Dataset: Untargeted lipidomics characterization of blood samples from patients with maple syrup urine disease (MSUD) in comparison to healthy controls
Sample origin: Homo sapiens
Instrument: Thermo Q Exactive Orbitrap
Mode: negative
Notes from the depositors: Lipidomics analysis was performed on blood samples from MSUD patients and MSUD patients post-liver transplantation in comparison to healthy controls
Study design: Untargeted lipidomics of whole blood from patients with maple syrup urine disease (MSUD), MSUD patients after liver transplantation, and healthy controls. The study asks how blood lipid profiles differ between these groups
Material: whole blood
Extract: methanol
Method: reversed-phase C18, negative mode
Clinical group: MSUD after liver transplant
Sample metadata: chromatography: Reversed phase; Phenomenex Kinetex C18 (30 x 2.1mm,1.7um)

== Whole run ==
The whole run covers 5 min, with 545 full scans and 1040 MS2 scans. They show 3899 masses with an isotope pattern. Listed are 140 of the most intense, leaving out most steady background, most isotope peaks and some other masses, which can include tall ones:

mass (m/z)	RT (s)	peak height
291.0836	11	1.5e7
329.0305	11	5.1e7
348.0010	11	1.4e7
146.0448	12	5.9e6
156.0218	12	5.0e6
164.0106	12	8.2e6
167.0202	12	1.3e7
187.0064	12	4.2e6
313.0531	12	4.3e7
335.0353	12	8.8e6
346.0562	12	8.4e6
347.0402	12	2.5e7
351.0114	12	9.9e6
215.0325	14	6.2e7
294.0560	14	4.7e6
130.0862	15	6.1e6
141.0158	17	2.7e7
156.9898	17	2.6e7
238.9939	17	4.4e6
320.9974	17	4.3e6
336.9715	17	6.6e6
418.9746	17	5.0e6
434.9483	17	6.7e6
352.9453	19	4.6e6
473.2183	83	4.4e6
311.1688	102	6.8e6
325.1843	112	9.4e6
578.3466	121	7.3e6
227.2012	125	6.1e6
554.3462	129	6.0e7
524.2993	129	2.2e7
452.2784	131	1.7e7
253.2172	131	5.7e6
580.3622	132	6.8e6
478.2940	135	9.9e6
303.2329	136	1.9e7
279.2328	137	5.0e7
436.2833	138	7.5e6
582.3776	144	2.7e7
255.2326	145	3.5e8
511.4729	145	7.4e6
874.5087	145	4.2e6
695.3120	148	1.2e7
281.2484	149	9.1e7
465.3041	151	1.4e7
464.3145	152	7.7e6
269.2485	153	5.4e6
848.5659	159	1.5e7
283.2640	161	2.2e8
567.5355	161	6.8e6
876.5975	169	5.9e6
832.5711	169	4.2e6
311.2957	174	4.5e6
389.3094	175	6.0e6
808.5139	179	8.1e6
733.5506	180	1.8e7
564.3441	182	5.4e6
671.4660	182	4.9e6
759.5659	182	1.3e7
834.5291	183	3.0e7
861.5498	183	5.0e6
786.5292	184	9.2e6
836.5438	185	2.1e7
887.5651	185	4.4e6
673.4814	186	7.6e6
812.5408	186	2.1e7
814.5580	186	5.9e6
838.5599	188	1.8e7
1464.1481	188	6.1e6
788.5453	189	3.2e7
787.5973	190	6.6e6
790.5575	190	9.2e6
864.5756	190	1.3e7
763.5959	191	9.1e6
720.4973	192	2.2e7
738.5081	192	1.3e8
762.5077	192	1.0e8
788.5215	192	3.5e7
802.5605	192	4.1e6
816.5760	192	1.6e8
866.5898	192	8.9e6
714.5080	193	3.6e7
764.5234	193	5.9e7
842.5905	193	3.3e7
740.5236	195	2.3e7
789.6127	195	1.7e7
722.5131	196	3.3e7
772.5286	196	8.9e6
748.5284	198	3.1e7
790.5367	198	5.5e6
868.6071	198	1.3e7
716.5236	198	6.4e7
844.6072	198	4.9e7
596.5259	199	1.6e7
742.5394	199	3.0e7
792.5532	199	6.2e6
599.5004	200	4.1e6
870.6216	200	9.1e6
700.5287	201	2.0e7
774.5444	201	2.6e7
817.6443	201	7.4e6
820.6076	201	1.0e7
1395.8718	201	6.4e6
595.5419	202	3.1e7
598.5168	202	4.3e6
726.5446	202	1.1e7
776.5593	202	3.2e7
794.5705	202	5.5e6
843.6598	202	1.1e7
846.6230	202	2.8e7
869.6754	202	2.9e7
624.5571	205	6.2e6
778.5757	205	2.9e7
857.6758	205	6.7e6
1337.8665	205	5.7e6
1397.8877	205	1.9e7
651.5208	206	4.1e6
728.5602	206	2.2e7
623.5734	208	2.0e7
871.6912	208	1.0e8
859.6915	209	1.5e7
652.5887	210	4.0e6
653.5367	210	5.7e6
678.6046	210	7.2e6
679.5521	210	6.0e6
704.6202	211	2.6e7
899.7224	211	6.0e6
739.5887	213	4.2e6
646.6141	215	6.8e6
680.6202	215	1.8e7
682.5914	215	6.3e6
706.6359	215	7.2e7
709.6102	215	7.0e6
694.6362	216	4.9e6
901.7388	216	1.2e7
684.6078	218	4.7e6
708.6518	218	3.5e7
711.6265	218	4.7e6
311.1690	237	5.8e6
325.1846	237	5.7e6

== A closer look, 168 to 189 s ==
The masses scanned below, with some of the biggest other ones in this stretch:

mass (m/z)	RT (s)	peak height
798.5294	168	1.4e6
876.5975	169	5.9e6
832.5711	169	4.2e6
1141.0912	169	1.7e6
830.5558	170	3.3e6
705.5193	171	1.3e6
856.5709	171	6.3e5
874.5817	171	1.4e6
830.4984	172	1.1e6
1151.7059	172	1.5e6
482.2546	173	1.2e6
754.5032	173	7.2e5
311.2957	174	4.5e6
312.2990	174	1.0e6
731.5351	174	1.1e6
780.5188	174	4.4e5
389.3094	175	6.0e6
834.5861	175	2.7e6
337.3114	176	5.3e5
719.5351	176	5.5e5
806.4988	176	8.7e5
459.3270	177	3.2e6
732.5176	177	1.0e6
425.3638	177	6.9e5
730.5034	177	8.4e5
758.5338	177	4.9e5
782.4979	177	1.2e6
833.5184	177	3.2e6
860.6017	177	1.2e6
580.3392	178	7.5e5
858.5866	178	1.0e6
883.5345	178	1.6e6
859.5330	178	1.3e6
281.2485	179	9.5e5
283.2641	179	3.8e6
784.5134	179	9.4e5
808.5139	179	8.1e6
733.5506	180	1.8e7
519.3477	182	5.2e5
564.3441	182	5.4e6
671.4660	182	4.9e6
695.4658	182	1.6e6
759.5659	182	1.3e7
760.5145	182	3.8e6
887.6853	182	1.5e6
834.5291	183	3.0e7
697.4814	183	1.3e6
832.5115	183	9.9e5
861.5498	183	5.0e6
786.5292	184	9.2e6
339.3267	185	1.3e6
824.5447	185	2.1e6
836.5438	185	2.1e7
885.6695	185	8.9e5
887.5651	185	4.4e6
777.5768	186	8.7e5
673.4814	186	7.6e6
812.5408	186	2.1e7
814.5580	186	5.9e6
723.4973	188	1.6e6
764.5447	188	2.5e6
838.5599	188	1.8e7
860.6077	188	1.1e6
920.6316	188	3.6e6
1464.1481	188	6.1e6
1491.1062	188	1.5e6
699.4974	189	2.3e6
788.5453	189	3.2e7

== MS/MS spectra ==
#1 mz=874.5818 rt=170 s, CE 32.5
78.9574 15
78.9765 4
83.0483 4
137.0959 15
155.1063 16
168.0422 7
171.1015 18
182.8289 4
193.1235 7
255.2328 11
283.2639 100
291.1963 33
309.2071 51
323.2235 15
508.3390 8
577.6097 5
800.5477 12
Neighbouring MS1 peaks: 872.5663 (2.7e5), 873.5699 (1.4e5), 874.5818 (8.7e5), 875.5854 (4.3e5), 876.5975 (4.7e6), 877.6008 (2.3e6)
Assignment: C46H85NO12P-; most likely C44H82NO10P as [M+CH3COO]-. No structure assigned. (p = 0.89).
Peaks: 168.0422 = C4H11NO4P-; 171.1015 = C9H15O3-; 193.1235 = C12H17O2-; 255.2328 = C16H31O2-; 283.2639 = C18H35O2-; 291.1963 = C18H27O3-; 309.2071 = C18H29O4-; 508.3390 = C25H51NO7P-

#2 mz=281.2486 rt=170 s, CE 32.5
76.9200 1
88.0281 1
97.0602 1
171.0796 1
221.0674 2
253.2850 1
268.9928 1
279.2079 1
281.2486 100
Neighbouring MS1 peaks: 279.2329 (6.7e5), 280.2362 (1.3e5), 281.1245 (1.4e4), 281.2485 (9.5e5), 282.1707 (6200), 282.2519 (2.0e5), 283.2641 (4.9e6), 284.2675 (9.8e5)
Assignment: Tentative composition C18H33O2-.

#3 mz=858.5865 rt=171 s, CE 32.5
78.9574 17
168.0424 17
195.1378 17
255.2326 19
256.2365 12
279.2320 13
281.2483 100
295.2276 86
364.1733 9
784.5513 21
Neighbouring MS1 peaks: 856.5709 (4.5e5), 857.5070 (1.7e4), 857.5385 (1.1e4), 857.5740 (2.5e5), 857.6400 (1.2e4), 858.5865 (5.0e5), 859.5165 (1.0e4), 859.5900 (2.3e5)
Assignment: C46H85NO11P-; most likely C44H82NO9P as [M+CH3COO]-. No structure assigned. (p = 0.91).
Peaks: 168.0424 = C4H11NO4P-; 195.1378 = C12H19O2-; 255.2326 = C16H31O2-; 279.2320 = C18H31O2-; 281.2483 = C18H33O2-; 295.2276 = C18H31O3-; 364.1733 = C12H31NO9P-

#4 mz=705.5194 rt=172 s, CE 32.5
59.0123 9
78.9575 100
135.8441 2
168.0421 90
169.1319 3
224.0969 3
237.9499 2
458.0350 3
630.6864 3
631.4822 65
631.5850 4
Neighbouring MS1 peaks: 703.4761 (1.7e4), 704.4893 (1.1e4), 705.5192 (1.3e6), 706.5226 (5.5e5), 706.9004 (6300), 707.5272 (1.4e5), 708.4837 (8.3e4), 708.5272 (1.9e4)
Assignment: The ion is C37H74N2O8P-. (p = 1.00). Likely class: Sphingolipids.
Peaks: 168.0421 = C4H11NO4P-; 631.4822 = C34H68N2O6P- (C3H6O2 lost)

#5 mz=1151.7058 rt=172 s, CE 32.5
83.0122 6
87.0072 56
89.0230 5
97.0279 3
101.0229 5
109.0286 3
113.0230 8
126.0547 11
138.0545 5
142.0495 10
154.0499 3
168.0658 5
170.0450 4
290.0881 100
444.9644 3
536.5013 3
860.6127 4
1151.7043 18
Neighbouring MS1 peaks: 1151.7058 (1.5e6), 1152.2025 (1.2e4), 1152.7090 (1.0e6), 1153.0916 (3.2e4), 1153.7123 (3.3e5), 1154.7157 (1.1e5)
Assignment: C57H103N2O21-; most likely C57H104N2O21 as [M-H]-. No structure assigned. (p = 0.94). Likely class: Sphingolipids.
Peaks: 168.0658 = C8H10NO3-; 170.0450 = C7H8NO4-; 290.0881 = C11H16NO8-; 1151.7043 = precursor

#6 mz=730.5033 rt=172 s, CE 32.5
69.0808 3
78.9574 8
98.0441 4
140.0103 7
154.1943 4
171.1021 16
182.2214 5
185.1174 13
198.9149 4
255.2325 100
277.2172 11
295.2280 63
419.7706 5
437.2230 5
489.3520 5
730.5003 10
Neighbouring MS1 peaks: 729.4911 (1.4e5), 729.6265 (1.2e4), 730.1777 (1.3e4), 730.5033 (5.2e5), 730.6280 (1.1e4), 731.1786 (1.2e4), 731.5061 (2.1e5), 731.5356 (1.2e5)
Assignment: Lipid PE 34:2;O (C39H74NO9P, [M-H]-); chains and positions are not fixed. (p = 0.97).
Peaks: 171.1021 = C9H15O3-; 185.1174 = C10H17O3-; 255.2325 = C16H31O2-; 277.2172 = C18H29O2-; 295.2280 = C18H31O3-; 730.5003 = precursor

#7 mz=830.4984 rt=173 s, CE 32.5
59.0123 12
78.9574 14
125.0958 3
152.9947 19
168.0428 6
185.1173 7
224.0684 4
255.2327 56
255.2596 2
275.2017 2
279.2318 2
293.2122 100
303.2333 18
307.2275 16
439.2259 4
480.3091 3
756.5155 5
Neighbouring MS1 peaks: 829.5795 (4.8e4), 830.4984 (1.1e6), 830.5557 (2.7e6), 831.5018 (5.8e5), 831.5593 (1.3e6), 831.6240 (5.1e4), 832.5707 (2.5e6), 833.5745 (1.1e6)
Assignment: C46H73NO10P-; most likely C46H74NO10P as [M-H]-. No structure assigned. (p = 0.89) Likely class: Glycerophospholipids. The spectrum may be mixed.
Peaks: 152.9947 = C3H6O5P-; 168.0428 = C4H11NO4P-; 185.1173 = C10H17O3-; 255.2327 = C16H31O2-; 293.2122 = C18H29O3-; 303.2333 = C20H31O2-; 307.2275 = C19H31O3-

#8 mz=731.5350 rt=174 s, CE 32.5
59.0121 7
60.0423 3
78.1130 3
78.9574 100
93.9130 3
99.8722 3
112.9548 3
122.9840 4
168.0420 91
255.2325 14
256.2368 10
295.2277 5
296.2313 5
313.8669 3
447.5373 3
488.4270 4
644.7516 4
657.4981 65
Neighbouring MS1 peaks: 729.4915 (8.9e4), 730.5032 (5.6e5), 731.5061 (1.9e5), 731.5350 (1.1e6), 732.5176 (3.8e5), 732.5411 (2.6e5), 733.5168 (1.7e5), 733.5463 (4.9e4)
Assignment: The ion is C39H76N2O8P-. (p = 0.99). Likely class: Sphingolipids.
Peaks: 168.0420 = C4H11NO4P-; 255.2325 = C16H31O2-; 295.2277 = C18H31O3-; 657.4981 = C36H70N2O6P- (C3H6O2 lost)

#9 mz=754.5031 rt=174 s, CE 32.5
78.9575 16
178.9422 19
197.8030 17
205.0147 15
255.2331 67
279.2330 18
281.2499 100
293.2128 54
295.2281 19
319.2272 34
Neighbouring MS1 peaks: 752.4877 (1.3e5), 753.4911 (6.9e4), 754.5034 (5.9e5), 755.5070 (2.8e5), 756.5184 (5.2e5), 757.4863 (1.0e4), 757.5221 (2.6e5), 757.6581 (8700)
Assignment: Tentative composition C41H73NO9P-. (p = 0.86). Likely class: Glycerophospholipids.
Peaks: 255.2331 = C16H31O2-; 279.2330 = C18H31O2-; 293.2128 = C18H29O3-; 295.2281 = C18H31O3-; 319.2272 = C20H31O3-

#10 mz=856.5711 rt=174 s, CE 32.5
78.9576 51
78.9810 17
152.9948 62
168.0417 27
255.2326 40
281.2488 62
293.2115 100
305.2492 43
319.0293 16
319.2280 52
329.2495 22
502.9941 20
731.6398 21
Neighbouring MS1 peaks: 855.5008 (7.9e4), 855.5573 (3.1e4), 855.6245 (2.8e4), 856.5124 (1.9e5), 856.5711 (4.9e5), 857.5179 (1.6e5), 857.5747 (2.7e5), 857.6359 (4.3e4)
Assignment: Tentative composition C44H84NNaO11P-. Another ion of the same compound would help confirm this. (p = 0.76).
Peaks: 168.0417 = C8H8O4-•; 255.2326 = C16H31O2-; 281.2488 = C18H33O2-; 293.2115 = C18H29O3-; 319.2280 = C20H31O3-

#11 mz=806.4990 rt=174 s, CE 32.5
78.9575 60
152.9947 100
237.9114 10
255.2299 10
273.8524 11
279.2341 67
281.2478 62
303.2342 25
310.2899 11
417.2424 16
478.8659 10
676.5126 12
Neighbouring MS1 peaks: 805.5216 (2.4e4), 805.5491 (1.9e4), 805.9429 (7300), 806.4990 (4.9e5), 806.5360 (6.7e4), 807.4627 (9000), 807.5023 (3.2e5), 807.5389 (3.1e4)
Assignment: The ion is C44H73NO10P-. A better scan would help confirm this.

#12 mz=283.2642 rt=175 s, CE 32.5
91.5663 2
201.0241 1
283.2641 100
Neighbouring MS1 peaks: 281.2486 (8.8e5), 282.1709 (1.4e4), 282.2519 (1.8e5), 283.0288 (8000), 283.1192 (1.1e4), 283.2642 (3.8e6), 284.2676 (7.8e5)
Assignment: The ion is C18H35O2-. A better scan would help confirm this.

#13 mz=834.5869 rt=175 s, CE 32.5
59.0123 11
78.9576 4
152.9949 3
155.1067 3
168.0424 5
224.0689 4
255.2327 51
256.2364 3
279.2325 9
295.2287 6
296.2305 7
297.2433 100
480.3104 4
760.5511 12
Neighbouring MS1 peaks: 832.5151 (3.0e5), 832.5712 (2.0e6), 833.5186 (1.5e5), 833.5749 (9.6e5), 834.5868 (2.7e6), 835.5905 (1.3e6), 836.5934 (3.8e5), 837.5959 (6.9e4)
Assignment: C44H85NO11P-; most likely C42H82NO9P as [M+CH3COO]-. No structure assigned. (p = 0.96). Likely class: Glycerophospholipids.
Peaks: 168.0424 = C4H11NO4P-; 255.2327 = C16H31O2-; 279.2325 = C18H31O2-; 297.2433 = C18H33O3-

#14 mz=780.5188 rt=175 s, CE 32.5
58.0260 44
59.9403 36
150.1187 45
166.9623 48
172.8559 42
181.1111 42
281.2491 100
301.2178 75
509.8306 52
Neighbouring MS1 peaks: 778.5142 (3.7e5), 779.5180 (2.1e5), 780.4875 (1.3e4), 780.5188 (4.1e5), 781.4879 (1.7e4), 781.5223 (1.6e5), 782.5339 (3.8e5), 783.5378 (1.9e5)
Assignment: A weak lead: PE 38:5;O, C43H76NO9P, [M-H]-. (p = 0.56).
Peaks: 181.1111 = C10H15NO2-•; 281.2491 = C18H33O2-; 301.2178 = C20H29O2-

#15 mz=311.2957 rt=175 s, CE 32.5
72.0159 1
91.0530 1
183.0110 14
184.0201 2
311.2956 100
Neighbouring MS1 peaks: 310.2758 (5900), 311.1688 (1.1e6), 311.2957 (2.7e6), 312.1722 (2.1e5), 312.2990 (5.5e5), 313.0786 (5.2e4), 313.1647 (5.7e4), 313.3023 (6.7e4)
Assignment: C20H39O2-; most likely C20H40O2 as [M-H]-. No structure assigned.

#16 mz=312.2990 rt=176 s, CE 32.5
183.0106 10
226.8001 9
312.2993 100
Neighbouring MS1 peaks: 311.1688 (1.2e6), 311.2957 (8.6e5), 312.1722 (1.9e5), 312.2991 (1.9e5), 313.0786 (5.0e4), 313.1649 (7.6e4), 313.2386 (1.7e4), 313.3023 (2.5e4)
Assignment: Tentative composition C20H39O2-. What was isolated is the M+1 isotope of that ion.

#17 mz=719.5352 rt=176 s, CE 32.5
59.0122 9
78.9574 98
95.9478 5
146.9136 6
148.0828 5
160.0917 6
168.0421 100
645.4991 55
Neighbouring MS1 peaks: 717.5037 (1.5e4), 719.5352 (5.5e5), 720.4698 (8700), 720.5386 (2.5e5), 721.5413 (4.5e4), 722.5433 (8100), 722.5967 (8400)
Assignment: Probably SM 31:1;O2, C36H73N2O6P, as [M+CH3COO]-.

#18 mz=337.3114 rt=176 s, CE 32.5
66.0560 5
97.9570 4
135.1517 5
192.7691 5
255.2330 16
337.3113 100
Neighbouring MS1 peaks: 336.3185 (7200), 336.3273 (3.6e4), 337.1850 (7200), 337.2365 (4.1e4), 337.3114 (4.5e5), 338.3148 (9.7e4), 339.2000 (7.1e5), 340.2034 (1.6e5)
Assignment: Tentative composition C22H41O2-.

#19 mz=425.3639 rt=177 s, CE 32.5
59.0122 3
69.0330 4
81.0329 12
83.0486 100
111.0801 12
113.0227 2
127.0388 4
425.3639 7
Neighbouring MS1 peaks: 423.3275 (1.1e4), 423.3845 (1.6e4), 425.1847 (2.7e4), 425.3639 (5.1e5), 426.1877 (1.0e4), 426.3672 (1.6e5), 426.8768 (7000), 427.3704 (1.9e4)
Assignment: C26H49O4-; most likely C26H50O4 as [M-H]-. No structure assigned. Much of the strong signal is not assigned to this ion.

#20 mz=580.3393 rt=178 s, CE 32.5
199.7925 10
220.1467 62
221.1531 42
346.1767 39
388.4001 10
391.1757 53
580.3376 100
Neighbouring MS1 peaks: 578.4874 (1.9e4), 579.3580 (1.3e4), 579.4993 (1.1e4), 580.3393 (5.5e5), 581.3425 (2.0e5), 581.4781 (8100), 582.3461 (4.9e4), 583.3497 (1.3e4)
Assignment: Tentative composition C33H46N3O6-. (p = 0.55).
Peaks: 220.1467 = C14H20O2-•; 221.1531 = C12H19N3O-•; 346.1767 = C18H24N3O4-; 580.3376 = precursor

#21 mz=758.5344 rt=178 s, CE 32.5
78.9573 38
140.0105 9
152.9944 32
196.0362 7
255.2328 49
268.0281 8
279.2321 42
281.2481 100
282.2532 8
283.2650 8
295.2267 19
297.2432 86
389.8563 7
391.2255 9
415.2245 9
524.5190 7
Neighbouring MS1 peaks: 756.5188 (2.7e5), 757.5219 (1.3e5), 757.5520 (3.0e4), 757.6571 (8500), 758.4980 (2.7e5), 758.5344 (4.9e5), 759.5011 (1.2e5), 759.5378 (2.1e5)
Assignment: A weak lead: PE 36:2;O, C41H78NO9P, [M-H]-. (p = 0.63).
Peaks: 255.2328 = C16H31O2-; 279.2321 = C18H31O2-; 281.2481 = C18H33O2-; 295.2267 = C18H31O3-; 297.2432 = C18H33O3-; 391.2255 = C19H36O6P-; 415.2245 = C21H36O6P-; 524.5190 = C37H66N-

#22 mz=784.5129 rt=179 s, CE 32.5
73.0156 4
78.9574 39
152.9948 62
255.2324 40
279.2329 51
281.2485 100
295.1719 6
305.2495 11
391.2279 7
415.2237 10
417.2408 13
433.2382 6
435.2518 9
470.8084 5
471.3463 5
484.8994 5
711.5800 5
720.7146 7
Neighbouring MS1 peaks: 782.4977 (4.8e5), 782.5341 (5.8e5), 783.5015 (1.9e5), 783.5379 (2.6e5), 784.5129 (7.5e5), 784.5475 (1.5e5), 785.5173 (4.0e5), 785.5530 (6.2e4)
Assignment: The ion is C42H75NO10P-. (p = 0.97). Likely class: Glycerophospholipids.
Peaks: 152.9948 = C3H6O5P-; 255.2324 = C16H31O2-; 279.2329 = C18H31O2-; 281.2485 = C18H33O2-; 391.2279 = C26H31O3-; 415.2237 = C21H36O6P-; 417.2408 = C21H38O6P-; 435.2518 = C21H40O7P-

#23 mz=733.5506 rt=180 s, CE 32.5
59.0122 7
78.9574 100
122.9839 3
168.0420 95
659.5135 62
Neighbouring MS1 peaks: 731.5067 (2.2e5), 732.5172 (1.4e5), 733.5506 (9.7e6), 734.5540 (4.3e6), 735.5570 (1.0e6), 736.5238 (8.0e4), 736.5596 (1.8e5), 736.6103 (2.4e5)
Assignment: The ion is C39H78N2O8P-. (p = 0.99).
Peaks: 168.0420 = C4H11NO4P-; 659.5135 = C36H72N2O6P- (C3H6O2 lost)

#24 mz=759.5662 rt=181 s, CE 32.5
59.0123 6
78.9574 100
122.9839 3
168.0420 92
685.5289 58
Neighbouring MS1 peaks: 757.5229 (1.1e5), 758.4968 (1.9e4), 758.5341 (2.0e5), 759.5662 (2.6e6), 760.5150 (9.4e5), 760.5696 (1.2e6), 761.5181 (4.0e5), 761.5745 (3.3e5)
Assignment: The ion is C41H80N2O8P-. (p = 1.00). Likely class: Sphingolipids.
Peaks: 168.0420 = C4H11NO4P-; 685.5289 = C38H74N2O6P- (C3H6O2 lost)

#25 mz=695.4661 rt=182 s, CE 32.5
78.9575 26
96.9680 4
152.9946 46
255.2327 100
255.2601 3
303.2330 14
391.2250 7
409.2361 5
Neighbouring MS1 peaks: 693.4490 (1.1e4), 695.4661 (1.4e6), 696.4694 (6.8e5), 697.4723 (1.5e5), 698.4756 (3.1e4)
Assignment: Probably PA 34:1, C37H71O8P, as [M+Na-2H]-. Another ion of the same compound would help confirm this. (p = 0.73).
Peaks: 255.2327 = C16H31O2-; 303.2330 = C20H31O2-; 391.2250 = C19H36O6P-; 409.2361 = C19H38O7P-

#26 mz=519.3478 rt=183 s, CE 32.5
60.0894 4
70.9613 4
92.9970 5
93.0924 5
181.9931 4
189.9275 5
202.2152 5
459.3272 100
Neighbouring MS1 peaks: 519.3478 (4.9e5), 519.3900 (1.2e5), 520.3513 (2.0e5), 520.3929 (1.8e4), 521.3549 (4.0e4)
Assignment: Tentative composition C34H47O4-. (p = 0.50).
Peaks: 459.3272 = C32H43O2- (C2H4O2 lost)

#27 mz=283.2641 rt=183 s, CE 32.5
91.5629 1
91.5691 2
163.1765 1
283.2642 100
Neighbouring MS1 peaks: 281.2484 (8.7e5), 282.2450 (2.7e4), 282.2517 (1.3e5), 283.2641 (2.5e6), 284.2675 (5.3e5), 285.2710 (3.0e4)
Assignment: Tentative composition C18H35O2-. A better scan would help confirm this.

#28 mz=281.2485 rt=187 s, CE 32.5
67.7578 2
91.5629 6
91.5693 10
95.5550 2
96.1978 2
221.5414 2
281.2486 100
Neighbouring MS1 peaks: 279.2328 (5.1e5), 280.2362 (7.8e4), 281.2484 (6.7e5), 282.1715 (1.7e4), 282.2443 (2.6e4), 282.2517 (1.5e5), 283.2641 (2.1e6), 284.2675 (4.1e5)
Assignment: Tentative composition C18H33O2-. A better scan would help confirm this.

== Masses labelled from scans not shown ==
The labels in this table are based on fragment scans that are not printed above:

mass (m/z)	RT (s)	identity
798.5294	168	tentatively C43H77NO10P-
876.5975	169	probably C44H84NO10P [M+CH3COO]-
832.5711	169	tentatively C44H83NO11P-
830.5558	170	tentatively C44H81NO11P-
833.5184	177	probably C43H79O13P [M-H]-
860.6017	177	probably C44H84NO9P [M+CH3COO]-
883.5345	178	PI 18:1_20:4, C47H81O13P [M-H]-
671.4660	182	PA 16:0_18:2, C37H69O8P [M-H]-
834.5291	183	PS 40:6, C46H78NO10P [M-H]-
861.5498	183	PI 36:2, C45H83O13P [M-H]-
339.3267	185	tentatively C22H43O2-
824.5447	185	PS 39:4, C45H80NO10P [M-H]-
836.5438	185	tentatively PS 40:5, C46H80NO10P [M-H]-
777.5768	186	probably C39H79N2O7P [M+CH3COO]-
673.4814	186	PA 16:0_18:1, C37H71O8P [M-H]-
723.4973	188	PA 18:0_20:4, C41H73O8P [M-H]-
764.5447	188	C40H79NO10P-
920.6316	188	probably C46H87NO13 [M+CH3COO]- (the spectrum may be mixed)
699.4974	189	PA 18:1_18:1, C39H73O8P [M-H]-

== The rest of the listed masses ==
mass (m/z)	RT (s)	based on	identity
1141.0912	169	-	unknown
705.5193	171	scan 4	C37H74N2O8P-
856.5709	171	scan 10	tentatively C44H84NNaO11P-
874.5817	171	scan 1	probably C44H82NO10P [M+CH3COO]-
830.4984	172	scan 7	probably C46H74NO10P [M-H]- (the spectrum may be mixed)
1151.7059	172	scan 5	probably C57H104N2O21 [M-H]-
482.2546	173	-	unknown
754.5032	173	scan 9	tentatively C41H73NO9P-
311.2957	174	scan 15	probably C20H40O2 [M-H]-
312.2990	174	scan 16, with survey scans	probably an isotope peak of 311.2957
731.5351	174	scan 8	C39H76N2O8P-
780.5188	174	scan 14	tentatively PE 38:5;O, C43H76NO9P [M-H]-
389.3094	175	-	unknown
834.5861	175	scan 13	probably C42H82NO9P [M+CH3COO]-
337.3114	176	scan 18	tentatively C22H41O2-
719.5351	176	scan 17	likely SM 31:1;O2, C36H73N2O6P [M+CH3COO]-
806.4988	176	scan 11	probably C44H73NO10P-
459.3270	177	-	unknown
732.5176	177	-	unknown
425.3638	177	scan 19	probably C26H50O4 [M-H]- (the spectrum may be mixed)
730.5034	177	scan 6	PE 34:2;O, C39H74NO9P [M-H]-
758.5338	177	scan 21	tentatively PE 36:2;O, C41H78NO9P [M-H]-
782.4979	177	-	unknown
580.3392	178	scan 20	tentatively C33H46N3O6-
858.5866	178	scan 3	probably C44H82NO9P [M+CH3COO]-
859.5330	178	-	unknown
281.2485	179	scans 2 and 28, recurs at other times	tentatively C18H33O2- (perhaps background, or a peak's tail)
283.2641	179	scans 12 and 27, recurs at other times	probably C18H35O2- (perhaps background, or a peak's tail)
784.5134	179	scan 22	C42H75NO10P-
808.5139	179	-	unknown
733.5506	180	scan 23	C39H78N2O8P-
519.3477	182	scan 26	tentatively C34H47O4-
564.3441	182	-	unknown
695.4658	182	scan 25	likely PA 34:1, C37H71O8P [M+Na-2H]-
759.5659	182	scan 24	C41H80N2O8P-
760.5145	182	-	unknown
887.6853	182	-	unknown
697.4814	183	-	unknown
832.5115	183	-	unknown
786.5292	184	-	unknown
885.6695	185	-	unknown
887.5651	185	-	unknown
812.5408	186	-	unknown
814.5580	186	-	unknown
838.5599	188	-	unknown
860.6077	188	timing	probably [M-H]- of the molecule that gives 920.6316 (C46H87NO13)
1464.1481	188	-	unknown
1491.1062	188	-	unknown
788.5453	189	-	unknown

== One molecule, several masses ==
- At 188 s, 2 masses probably come from one molecule, C46H87NO13: 920.6316 [M+CH3COO]- and 860.6077 [M-H]-.